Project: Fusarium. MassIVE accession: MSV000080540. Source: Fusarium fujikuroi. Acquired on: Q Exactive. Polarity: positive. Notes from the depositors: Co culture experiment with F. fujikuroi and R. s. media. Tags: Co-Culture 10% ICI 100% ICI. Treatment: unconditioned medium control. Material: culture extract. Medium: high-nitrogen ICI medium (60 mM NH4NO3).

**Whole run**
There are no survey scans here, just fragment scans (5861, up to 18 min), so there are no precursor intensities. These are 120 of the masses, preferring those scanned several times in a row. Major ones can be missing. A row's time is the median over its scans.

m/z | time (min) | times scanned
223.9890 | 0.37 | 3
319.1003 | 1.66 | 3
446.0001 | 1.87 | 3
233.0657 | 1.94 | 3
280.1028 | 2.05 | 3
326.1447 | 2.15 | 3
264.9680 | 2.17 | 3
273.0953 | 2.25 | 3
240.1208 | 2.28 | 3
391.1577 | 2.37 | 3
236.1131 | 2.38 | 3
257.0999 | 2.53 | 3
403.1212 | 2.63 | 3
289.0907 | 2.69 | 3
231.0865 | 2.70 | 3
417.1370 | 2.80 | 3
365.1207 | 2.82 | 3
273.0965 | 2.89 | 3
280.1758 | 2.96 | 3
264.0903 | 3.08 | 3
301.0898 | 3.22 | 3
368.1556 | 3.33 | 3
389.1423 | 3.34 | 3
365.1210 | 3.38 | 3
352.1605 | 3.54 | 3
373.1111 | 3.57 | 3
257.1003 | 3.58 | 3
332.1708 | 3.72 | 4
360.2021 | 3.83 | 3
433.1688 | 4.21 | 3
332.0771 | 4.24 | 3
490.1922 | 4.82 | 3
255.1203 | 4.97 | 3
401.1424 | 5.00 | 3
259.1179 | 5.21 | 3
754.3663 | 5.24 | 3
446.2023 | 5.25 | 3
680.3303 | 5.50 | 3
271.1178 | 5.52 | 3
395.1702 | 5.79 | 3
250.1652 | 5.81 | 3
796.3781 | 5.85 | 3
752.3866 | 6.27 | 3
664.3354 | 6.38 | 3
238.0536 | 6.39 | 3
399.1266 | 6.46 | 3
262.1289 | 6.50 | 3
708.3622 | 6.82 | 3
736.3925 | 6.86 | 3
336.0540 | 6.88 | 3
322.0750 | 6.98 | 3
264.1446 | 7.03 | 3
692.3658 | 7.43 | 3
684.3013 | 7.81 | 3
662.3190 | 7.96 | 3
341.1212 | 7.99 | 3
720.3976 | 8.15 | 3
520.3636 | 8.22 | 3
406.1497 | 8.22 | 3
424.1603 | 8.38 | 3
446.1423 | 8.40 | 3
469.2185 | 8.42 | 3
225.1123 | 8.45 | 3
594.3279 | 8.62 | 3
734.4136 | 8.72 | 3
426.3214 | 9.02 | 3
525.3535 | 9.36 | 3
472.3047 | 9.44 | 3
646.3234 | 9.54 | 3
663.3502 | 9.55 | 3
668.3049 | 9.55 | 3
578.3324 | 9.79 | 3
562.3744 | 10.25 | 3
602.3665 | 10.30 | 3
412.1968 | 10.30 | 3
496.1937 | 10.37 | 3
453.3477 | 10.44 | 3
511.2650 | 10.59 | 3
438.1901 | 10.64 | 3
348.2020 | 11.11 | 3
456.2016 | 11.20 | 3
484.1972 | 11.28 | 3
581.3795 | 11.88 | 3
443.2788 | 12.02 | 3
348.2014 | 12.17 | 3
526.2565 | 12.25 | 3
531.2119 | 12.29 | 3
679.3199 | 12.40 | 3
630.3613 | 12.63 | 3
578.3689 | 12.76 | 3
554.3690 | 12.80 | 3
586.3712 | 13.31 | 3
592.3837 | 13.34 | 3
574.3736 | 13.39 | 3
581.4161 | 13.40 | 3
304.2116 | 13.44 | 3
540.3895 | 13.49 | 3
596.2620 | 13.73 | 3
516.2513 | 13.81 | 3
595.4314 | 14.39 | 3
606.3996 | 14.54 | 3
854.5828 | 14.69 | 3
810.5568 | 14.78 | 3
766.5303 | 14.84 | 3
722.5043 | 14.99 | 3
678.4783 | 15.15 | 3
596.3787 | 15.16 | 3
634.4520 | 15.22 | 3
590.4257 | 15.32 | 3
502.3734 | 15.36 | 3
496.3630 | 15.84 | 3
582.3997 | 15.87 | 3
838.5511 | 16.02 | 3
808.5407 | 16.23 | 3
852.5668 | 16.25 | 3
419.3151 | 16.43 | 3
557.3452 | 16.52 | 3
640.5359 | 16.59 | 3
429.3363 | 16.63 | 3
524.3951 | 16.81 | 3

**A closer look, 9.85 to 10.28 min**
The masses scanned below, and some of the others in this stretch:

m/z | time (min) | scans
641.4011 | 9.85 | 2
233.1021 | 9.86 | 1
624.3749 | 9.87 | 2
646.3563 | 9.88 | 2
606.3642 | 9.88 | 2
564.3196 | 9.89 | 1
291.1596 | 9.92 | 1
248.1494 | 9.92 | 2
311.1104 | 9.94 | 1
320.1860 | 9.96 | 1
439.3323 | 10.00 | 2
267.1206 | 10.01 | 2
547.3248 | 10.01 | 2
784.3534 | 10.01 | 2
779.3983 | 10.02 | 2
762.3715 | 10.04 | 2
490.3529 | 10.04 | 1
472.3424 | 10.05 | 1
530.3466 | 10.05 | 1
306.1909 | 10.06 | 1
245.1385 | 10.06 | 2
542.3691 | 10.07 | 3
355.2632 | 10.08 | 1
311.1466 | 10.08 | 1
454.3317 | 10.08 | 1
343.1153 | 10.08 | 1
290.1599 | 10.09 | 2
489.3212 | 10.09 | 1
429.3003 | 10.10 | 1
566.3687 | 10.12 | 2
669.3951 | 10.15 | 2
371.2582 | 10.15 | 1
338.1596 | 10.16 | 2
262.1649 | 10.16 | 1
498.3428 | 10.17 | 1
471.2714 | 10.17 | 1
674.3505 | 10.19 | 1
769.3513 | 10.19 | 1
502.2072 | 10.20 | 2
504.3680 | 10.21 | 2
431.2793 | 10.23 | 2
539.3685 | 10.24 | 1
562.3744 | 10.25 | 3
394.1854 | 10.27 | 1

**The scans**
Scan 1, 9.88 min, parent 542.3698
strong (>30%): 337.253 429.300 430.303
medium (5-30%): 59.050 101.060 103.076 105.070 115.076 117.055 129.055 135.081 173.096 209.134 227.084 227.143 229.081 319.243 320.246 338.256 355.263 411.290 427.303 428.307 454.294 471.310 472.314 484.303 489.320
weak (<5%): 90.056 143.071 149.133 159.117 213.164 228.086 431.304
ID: Ion formula probably C29H52NO8+. A better scan would help confirm this. Confidence 0.71.
Peaks: 59.050 C3H7O+ | 101.060 C5H9O2+ | 103.076 C5H11O2+ | 105.070 C8H9+ | 115.076 C6H11O2+ | 117.055 C5H9O3+ | 129.055 C6H9O3+ | 135.081 C9H11O+ | 149.133 C11H17+ | 159.117 C12H15+ | 173.096 C12H13O+ | 209.134 C16H17+ | 213.164 C16H21+ | 227.143 C16H19O+ | 411.290 C27H39O3+ | 429.300 C27H41O4+ | 471.310 C29H43O5+ | 484.303 C26H44O8+• | 489.320 C29H45O6+ (loss of 2 H2O + NH3)

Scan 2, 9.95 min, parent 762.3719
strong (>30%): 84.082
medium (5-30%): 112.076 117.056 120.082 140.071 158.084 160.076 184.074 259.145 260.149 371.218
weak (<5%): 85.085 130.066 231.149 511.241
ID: Low-mass fragments fit 140.071 C7H10NO2+, 120.082 C8H10N+, 112.076 C6H10NO+, 84.082 C5H10N+. Possible markers: 84.082 (lysine or pipecolate immonium). No confident formula. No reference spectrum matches.

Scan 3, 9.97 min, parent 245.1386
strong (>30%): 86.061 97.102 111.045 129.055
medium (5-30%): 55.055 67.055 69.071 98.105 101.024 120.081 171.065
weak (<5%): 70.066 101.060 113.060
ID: Low-mass fragments fit 129.055 C6H9O3+, 120.081 C8H10N+, 111.045 C6H7O2+, 101.024 C4H5O3+, 97.102 C7H13+, 86.061 C4H8NO+. No confident formula. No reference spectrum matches.

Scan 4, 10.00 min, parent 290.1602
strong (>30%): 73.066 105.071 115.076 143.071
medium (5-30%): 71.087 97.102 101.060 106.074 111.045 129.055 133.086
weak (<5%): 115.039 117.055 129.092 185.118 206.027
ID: Likely formula C13H20O6 ([M+NH4]+, ion C13H24NO6+). Confidence 0.86.
Peaks: 71.087 C5H11+ | 73.066 C4H9O+ | 97.102 C7H13+ | 101.060 C5H9O2+ | 105.071 C8H9+ | 111.045 C6H7O2+ | 115.039 C5H7O3+ | 115.076 C6H11O2+ | 117.055 C5H9O3+ | 129.055 C6H9O3+ | 129.092 C7H13O2+ | 133.086 C6H13O3+ | 185.118 C10H17O3+

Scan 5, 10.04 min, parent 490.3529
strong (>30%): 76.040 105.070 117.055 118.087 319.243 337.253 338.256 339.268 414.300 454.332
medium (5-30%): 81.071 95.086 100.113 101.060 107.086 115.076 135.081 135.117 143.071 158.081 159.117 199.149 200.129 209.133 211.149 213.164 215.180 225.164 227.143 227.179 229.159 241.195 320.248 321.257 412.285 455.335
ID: Composition C29H48NO5+; not identified further. Confidence 0.95. Class: Steroids and steroid derivatives.
Peaks: 76.040 C2H6NO2+ | 81.071 C6H9+ | 95.086 C7H11+ | 100.113 C6H14N+ | 101.060 C5H9O2+ | 105.070 C8H9+ | 107.086 C8H11+ | 115.076 C6H11O2+ | 117.055 C5H9O3+ | 118.087 C5H12NO2+ | 135.081 C9H11O+ | 135.117 C10H15+ | 158.081 C7H12NO3+ | 159.117 C12H15+ | 199.149 C15H19+ | 200.129 C10H18NO3+ | 209.133 C16H17+ | 211.149 C16H19+ | 213.164 C16H21+ | 215.180 C16H23+ | 225.164 C17H21+ | 227.143 C16H19O+ | 227.179 C17H23+ | 229.159 C16H21O+ | 241.195 C18H25+ | 339.268 C24H35O+ | 412.285 C26H38NO3+ | 414.300 C26H40NO3+ (loss of C3H8O2) | 454.332 C29H44NO3+ (loss of 2 H2O)

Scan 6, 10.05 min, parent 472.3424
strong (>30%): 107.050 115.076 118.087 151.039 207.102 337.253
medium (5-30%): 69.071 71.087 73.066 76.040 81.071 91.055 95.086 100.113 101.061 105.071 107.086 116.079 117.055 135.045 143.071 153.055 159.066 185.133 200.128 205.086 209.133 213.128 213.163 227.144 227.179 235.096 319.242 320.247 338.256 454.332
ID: Ion formula probably C29H46NO4+. Confidence 0.78.
Peaks: 69.071 C5H9+ | 71.087 C5H11+ | 73.066 C4H9O+ | 76.040 C2H6NO2+ | 81.071 C6H9+ | 91.055 C7H7+ | 95.086 C7H11+ | 100.113 C6H14N+ | 101.061 C5H9O2+ | 105.071 C8H9+ | 107.050 C7H7O+ | 107.086 C8H11+ | 115.076 C6H11O2+ | 117.055 C5H9O3+ | 118.087 C5H12NO2+ | 135.045 C8H7O2+ | 151.039 C8H7O3+ | 153.055 C8H9O3+ | 159.066 C7H11O4+ | 185.133 C14H17+ | 200.128 C10H18NO3+ | 205.086 C12H13O3+ | 207.102 C12H15O3+ | 209.133 C16H17+ | 213.128 C15H17O+ | 213.163 C16H21+ | 227.144 C16H19O+ | 227.179 C17H23+ | 235.096 C13H15O4+ | 337.253 C24H33O+ | 454.332 C29H44NO3+ (loss of H2O)

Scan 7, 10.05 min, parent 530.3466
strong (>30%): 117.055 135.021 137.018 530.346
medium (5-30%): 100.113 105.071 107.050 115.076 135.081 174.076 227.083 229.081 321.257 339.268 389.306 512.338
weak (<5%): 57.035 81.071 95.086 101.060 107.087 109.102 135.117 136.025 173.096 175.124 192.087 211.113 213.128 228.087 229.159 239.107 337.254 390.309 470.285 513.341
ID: Ion formula probably C31H48NO6+. This ion alone may not settle the call. Confidence 0.73.
Peaks: 57.035 C3H5O+ | 81.071 C6H9+ | 95.086 C7H11+ | 100.113 C6H14N+ | 101.060 C5H9O2+ | 105.071 C8H9+ | 107.050 C7H7O+ | 107.087 C8H11+ | 109.102 C8H13+ | 115.076 C6H11O2+ | 117.055 C5H9O3+ | 135.081 C9H11O+ | 135.117 C10H15+ | 173.096 C12H13O+ | 174.076 C7H12NO4+ | 192.087 C7H14NO5+ | 211.113 C15H15O+ | 213.128 C15H17O+ | 229.159 C16H21O+ | 239.107 C16H15O2+ | 321.257 C24H33+ | 337.254 C24H33O+ | 339.268 C24H35O+ | 389.306 C25H41O3+ | 512.338 C31H46NO5+ (loss of H2O) | 530.346 C31H48NO6+ precursor

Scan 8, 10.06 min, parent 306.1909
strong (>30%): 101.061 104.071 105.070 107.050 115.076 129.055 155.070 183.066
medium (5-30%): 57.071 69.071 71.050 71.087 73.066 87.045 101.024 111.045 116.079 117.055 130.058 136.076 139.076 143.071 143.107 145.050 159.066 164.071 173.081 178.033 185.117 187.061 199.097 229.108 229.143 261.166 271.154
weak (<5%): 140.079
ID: Composition C14H28NO6+; not identified further. Confidence 0.98.
Peaks: 69.071 C5H9+ | 71.050 C4H7O+ | 71.087 C5H11+ | 73.066 C4H9O+ | 87.045 C4H7O2+ | 101.024 C4H5O3+ | 101.061 C5H9O2+ | 105.070 C8H9+ | 107.050 C7H7O+ | 111.045 C6H7O2+ | 115.076 C6H11O2+ | 117.055 C5H9O3+ | 129.055 C6H9O3+ | 139.076 C8H11O2+ | 143.107 C8H15O2+ | 145.050 C6H9O4+ | 155.070 C8H11O3+ | 159.066 C7H11O4+ | 164.071 C9H10NO2+ | 173.081 C8H13O4+ | 185.117 C10H17O3+ | 229.108 C11H17O5+ | 271.154 C14H23O5+ (loss of H2O + NH3)

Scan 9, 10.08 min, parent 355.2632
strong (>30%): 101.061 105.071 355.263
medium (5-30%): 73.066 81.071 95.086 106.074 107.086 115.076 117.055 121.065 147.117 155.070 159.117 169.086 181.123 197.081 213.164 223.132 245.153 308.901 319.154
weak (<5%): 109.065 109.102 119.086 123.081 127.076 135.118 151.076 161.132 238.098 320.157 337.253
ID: Composition C24H35O2+; not identified further. Confidence 0.93.
Peaks: 73.066 C4H9O+ | 81.071 C6H9+ | 95.086 C7H11+ | 101.061 C5H9O2+ | 105.071 C8H9+ | 107.086 C8H11+ | 109.065 C7H9O+ | 109.102 C8H13+ | 115.076 C6H11O2+ | 119.086 C9H11+ | 121.065 C8H9O+ | 123.081 C8H11O+ | 127.076 C7H11O2+ | 135.118 C10H15+ | 147.117 C11H15+ | 151.076 C9H11O2+ | 159.117 C12H15+ | 161.132 C12H17+ | 181.123 C11H17O2+ | 213.164 C16H21+ | 245.153 C16H21O2+ | 337.253 C24H33O+ (loss of H2O) | 355.263 C24H35O2+ precursor

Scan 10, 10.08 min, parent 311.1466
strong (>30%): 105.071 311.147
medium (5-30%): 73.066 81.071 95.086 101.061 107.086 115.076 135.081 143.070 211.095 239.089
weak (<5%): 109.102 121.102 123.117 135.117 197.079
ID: Likely formula C14H24O6 ([M+Na]+, ion C14H24NaO6+). This ion alone may not settle the call. Confidence 0.91.
Peaks: 73.066 C4H9O+ | 81.071 C6H9+ | 95.086 C7H11+ | 101.061 C5H9O2+ | 105.071 C8H9+ | 107.086 C8H11+ | 109.102 C8H13+ | 115.076 C6H11O2+ | 121.102 C9H13+ | 123.117 C9H15+ | 135.081 C9H11O+ | 135.117 C10H15+ | 197.079 C8H14NaO4+ | 211.095 C9H16NaO4+ | 239.089 C10H16NaO5+ (loss of C4H8O) | 311.147 C14H24NaO6+ precursor

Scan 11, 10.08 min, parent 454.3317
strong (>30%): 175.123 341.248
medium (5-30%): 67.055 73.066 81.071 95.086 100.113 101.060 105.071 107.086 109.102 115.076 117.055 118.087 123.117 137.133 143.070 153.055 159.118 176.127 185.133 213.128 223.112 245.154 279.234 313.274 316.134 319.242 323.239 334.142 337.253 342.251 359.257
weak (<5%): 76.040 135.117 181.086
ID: Ion formula probably C29H44NO3+. This ion alone may not settle the call. Confidence 0.74.
Peaks: 67.055 C5H7+ | 73.066 C4H9O+ | 76.040 C2H6NO2+ | 81.071 C6H9+ | 95.086 C7H11+ | 100.113 C6H14N+ | 101.060 C5H9O2+ | 105.071 C8H9+ | 107.086 C8H11+ | 109.102 C8H13+ | 115.076 C6H11O2+ | 117.055 C5H9O3+ | 118.087 C5H12NO2+ | 123.117 C9H15+ | 135.117 C10H15+ | 137.133 C10H17+ | 153.055 C8H9O3+ | 159.118 C12H15+ | 181.086 C10H13O3+ | 185.133 C14H17+ | 213.128 C15H17O+ | 223.112 C16H15O+ | 245.154 C16H21O2+ | 279.234 C18H31O2+ | 313.274 C19H37O3+ | 319.242 C24H31+ | 323.239 C23H31O+ | 337.253 C24H33O+ | 341.248 C23H33O2+

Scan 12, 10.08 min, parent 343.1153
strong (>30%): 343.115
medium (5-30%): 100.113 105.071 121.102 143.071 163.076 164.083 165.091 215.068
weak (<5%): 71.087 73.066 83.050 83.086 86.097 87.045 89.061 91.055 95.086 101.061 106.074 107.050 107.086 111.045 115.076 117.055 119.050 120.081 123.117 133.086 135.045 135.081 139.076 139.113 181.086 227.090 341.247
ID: Low-mass fragments fit 139.113 C9H15O+, 135.081 C9H11O+, 133.086 C6H13O3+, 123.117 C9H15+, 121.102 C9H13+, 120.081 C8H10N+, 117.055 C5H9O3+, 115.076 C6H11O2+, 111.045 C6H7O2+, 107.086 C8H11+, 107.050 C7H7O+, 105.071 C8H9+, 101.061 C5H9O2+, 100.113 C6H14N+, 95.086 C7H11+, 91.055 C7H7+, 89.061 C4H9O2+, 87.045 C4H7O2+, 86.097 C5H12N+, 83.086 C6H11+, 83.050 C5H7O+, 71.087 C5H11+. Possible markers: 133.086 (polyethylene glycol unit), 120.081 (phenylalanine immonium), 91.055 (benzyl or tropylium). No confident formula. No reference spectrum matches.

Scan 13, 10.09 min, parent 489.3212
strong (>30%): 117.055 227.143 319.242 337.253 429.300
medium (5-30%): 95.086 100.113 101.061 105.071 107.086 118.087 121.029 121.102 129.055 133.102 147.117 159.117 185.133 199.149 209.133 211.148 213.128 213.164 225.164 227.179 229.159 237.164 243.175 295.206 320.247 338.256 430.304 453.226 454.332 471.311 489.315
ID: Likely formula C29H48O8 ([M+H-2H2O]+, ion C29H45O6+). Confidence 0.70.
Peaks: 95.086 C7H11+ | 101.061 C5H9O2+ | 105.071 C8H9+ | 107.086 C8H11+ | 117.055 C5H9O3+ | 121.029 C7H5O2+ | 121.102 C9H13+ | 129.055 C6H9O3+ | 133.102 C10H13+ | 147.117 C11H15+ | 159.117 C12H15+ | 185.133 C14H17+ | 199.149 C15H19+ | 209.133 C16H17+ | 211.148 C16H19+ | 213.128 C15H17O+ | 213.164 C16H21+ | 225.164 C17H21+ | 227.143 C16H19O+ | 229.159 C16H21O+ | 237.164 C18H21+ | 243.175 C17H23O+ | 295.206 C21H27O+ | 337.253 C24H33O+ | 429.300 C27H41O4+ (loss of C2H4O2) | 471.311 C29H43O5+ (loss of H2O)

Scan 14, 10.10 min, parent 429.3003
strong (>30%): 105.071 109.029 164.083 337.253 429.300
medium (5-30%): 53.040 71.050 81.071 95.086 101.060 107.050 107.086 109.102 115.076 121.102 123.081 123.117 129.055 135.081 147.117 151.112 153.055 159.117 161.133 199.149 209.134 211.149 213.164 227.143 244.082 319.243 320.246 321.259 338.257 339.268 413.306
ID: Ion formula probably C27H41O4+. Confidence 0.82.
Peaks: 53.040 C4H5+ | 71.050 C4H7O+ | 81.071 C6H9+ | 95.086 C7H11+ | 101.060 C5H9O2+ | 105.071 C8H9+ | 107.050 C7H7O+ | 107.086 C8H11+ | 109.029 C6H5O2+ | 109.102 C8H13+ | 115.076 C6H11O2+ | 121.102 C9H13+ | 123.081 C8H11O+ | 123.117 C9H15+ | 129.055 C6H9O3+ | 135.081 C9H11O+ | 147.117 C11H15+ | 151.112 C10H15O+ | 153.055 C8H9O3+ | 159.117 C12H15+ | 161.133 C12H17+ | 164.083 C10H12O2+• | 199.149 C15H19+ | 209.134 C16H17+ | 211.149 C16H19+ | 213.164 C16H21+ | 227.143 C16H19O+ | 319.243 C24H31+ | 321.259 C24H33+ | 337.253 C24H33O+ (loss of C3H8O3) | 339.268 C24H35O+ (loss of C3H6O3) | 429.300 C27H41O4+ precursor

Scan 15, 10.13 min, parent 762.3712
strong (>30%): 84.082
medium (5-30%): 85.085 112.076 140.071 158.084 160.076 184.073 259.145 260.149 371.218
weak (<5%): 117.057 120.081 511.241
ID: Low-mass fragments fit 140.071 C7H10NO2+, 112.076 C6H10NO+, 84.082 C5H10N+. Possible markers: 84.082 (lysine or pipecolate immonium). No confident formula. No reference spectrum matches.

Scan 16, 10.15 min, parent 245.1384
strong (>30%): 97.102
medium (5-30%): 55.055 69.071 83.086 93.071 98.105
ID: Ion formula probably C12H21O5+. This ion alone may not settle the call. Confidence 0.87.
Peaks: 69.071 C5H9+ | 83.086 C6H11+ | 93.071 C7H9+ | 97.102 C7H13+

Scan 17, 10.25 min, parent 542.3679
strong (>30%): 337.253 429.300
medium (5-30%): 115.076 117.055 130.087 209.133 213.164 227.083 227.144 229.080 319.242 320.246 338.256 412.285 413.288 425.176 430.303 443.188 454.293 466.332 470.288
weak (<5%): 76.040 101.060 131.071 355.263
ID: Elutes with scan 13, and the two masses fit one molecule, C29H48O8, as [M+H-2H2O]+ there and [M+NH4]+ here. So this ion is probably C29H52NO8+.

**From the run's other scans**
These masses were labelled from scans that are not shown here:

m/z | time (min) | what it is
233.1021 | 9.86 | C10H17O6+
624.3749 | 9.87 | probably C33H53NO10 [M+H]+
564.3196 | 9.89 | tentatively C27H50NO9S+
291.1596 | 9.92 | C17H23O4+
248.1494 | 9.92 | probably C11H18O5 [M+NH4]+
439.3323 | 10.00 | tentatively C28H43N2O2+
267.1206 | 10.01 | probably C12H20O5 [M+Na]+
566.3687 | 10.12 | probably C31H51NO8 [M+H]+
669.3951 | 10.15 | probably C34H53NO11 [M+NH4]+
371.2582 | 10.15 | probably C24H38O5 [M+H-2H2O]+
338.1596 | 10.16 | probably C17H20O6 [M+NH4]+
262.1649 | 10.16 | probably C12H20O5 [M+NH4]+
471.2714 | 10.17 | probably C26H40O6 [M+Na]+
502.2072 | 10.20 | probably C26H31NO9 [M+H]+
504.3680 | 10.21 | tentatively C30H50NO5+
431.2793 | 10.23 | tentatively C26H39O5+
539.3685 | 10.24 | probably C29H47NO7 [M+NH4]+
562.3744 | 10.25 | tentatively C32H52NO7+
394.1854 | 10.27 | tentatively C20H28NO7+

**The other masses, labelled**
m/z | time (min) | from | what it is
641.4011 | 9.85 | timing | probably [M+NH4]+ of the molecule that gives 624.3749 (C33H53NO10)
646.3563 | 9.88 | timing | probably [M+Na]+ of the molecule that gives 624.3749 (C33H53NO10)
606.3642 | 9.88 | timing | probably [M+H-H2O]+ of the molecule that gives 624.3749 (C33H53NO10)
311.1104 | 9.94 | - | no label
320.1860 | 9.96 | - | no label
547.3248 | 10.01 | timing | probably [M+Na]+ of the molecule that gives 542.3691 (C29H48O8)
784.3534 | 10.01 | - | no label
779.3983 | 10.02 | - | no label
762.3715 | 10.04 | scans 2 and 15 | no label
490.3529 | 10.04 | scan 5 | C29H48NO5+
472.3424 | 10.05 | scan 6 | tentatively C29H46NO4+
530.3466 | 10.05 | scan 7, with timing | probably [M+H-2H2O]+ of the molecule that gives 566.3687 (C31H51NO8)
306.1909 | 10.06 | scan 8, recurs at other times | C14H28NO6+ (perhaps background, or a peak's tail)
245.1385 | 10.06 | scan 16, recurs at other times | tentatively C12H21O5+ (perhaps background, or a peak's tail)
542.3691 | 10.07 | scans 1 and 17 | probably C29H48O8 [M+NH4]+
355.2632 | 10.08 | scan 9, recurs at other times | C24H35O2+ (perhaps background, or a peak's tail)
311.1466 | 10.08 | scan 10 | probably C14H24O6 [M+Na]+
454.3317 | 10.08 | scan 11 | tentatively C29H44NO3+
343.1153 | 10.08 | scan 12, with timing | probably [M+Na]+ of the molecule that gives 338.1596 (C17H20O6)
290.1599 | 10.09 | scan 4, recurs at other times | probably C13H20O6 [M+NH4]+ (perhaps background, or a peak's tail)
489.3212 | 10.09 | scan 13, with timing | probably [M+H-2H2O]+ of the molecule that gives 542.3691 (C29H48O8)
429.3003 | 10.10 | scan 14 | tentatively C27H41O4+
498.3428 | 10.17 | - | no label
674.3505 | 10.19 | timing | probably [M+Na]+ of the molecule that gives 669.3951 (C34H53NO11)
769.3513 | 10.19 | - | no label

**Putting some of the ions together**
- At 9.87 min, 4 masses probably come from one molecule, C33H53NO10: 624.3749 [M+H]+, 646.3563 [M+Na]+, 641.4011 [M+NH4]+ and 606.3642 [M+H-H2O]+.
- At 10.07 min, 3 masses probably come from one molecule, C29H48O8: 542.3691 [M+NH4]+, 547.3248 [M+Na]+ and 489.3212 [M+H-2H2O]+.
- At 10.12 min, 2 masses probably come from one molecule, C31H51NO8: 566.3687 [M+H]+ and 530.3466 [M+H-2H2O]+.
- At 10.15 min, 2 masses probably come from one molecule, C34H53NO11: 669.3951 [M+NH4]+ and 674.3505 [M+Na]+.
- At 10.16 min, 2 masses probably come from one molecule, C17H20O6: 338.1596 [M+NH4]+ and 343.1153 [M+Na]+.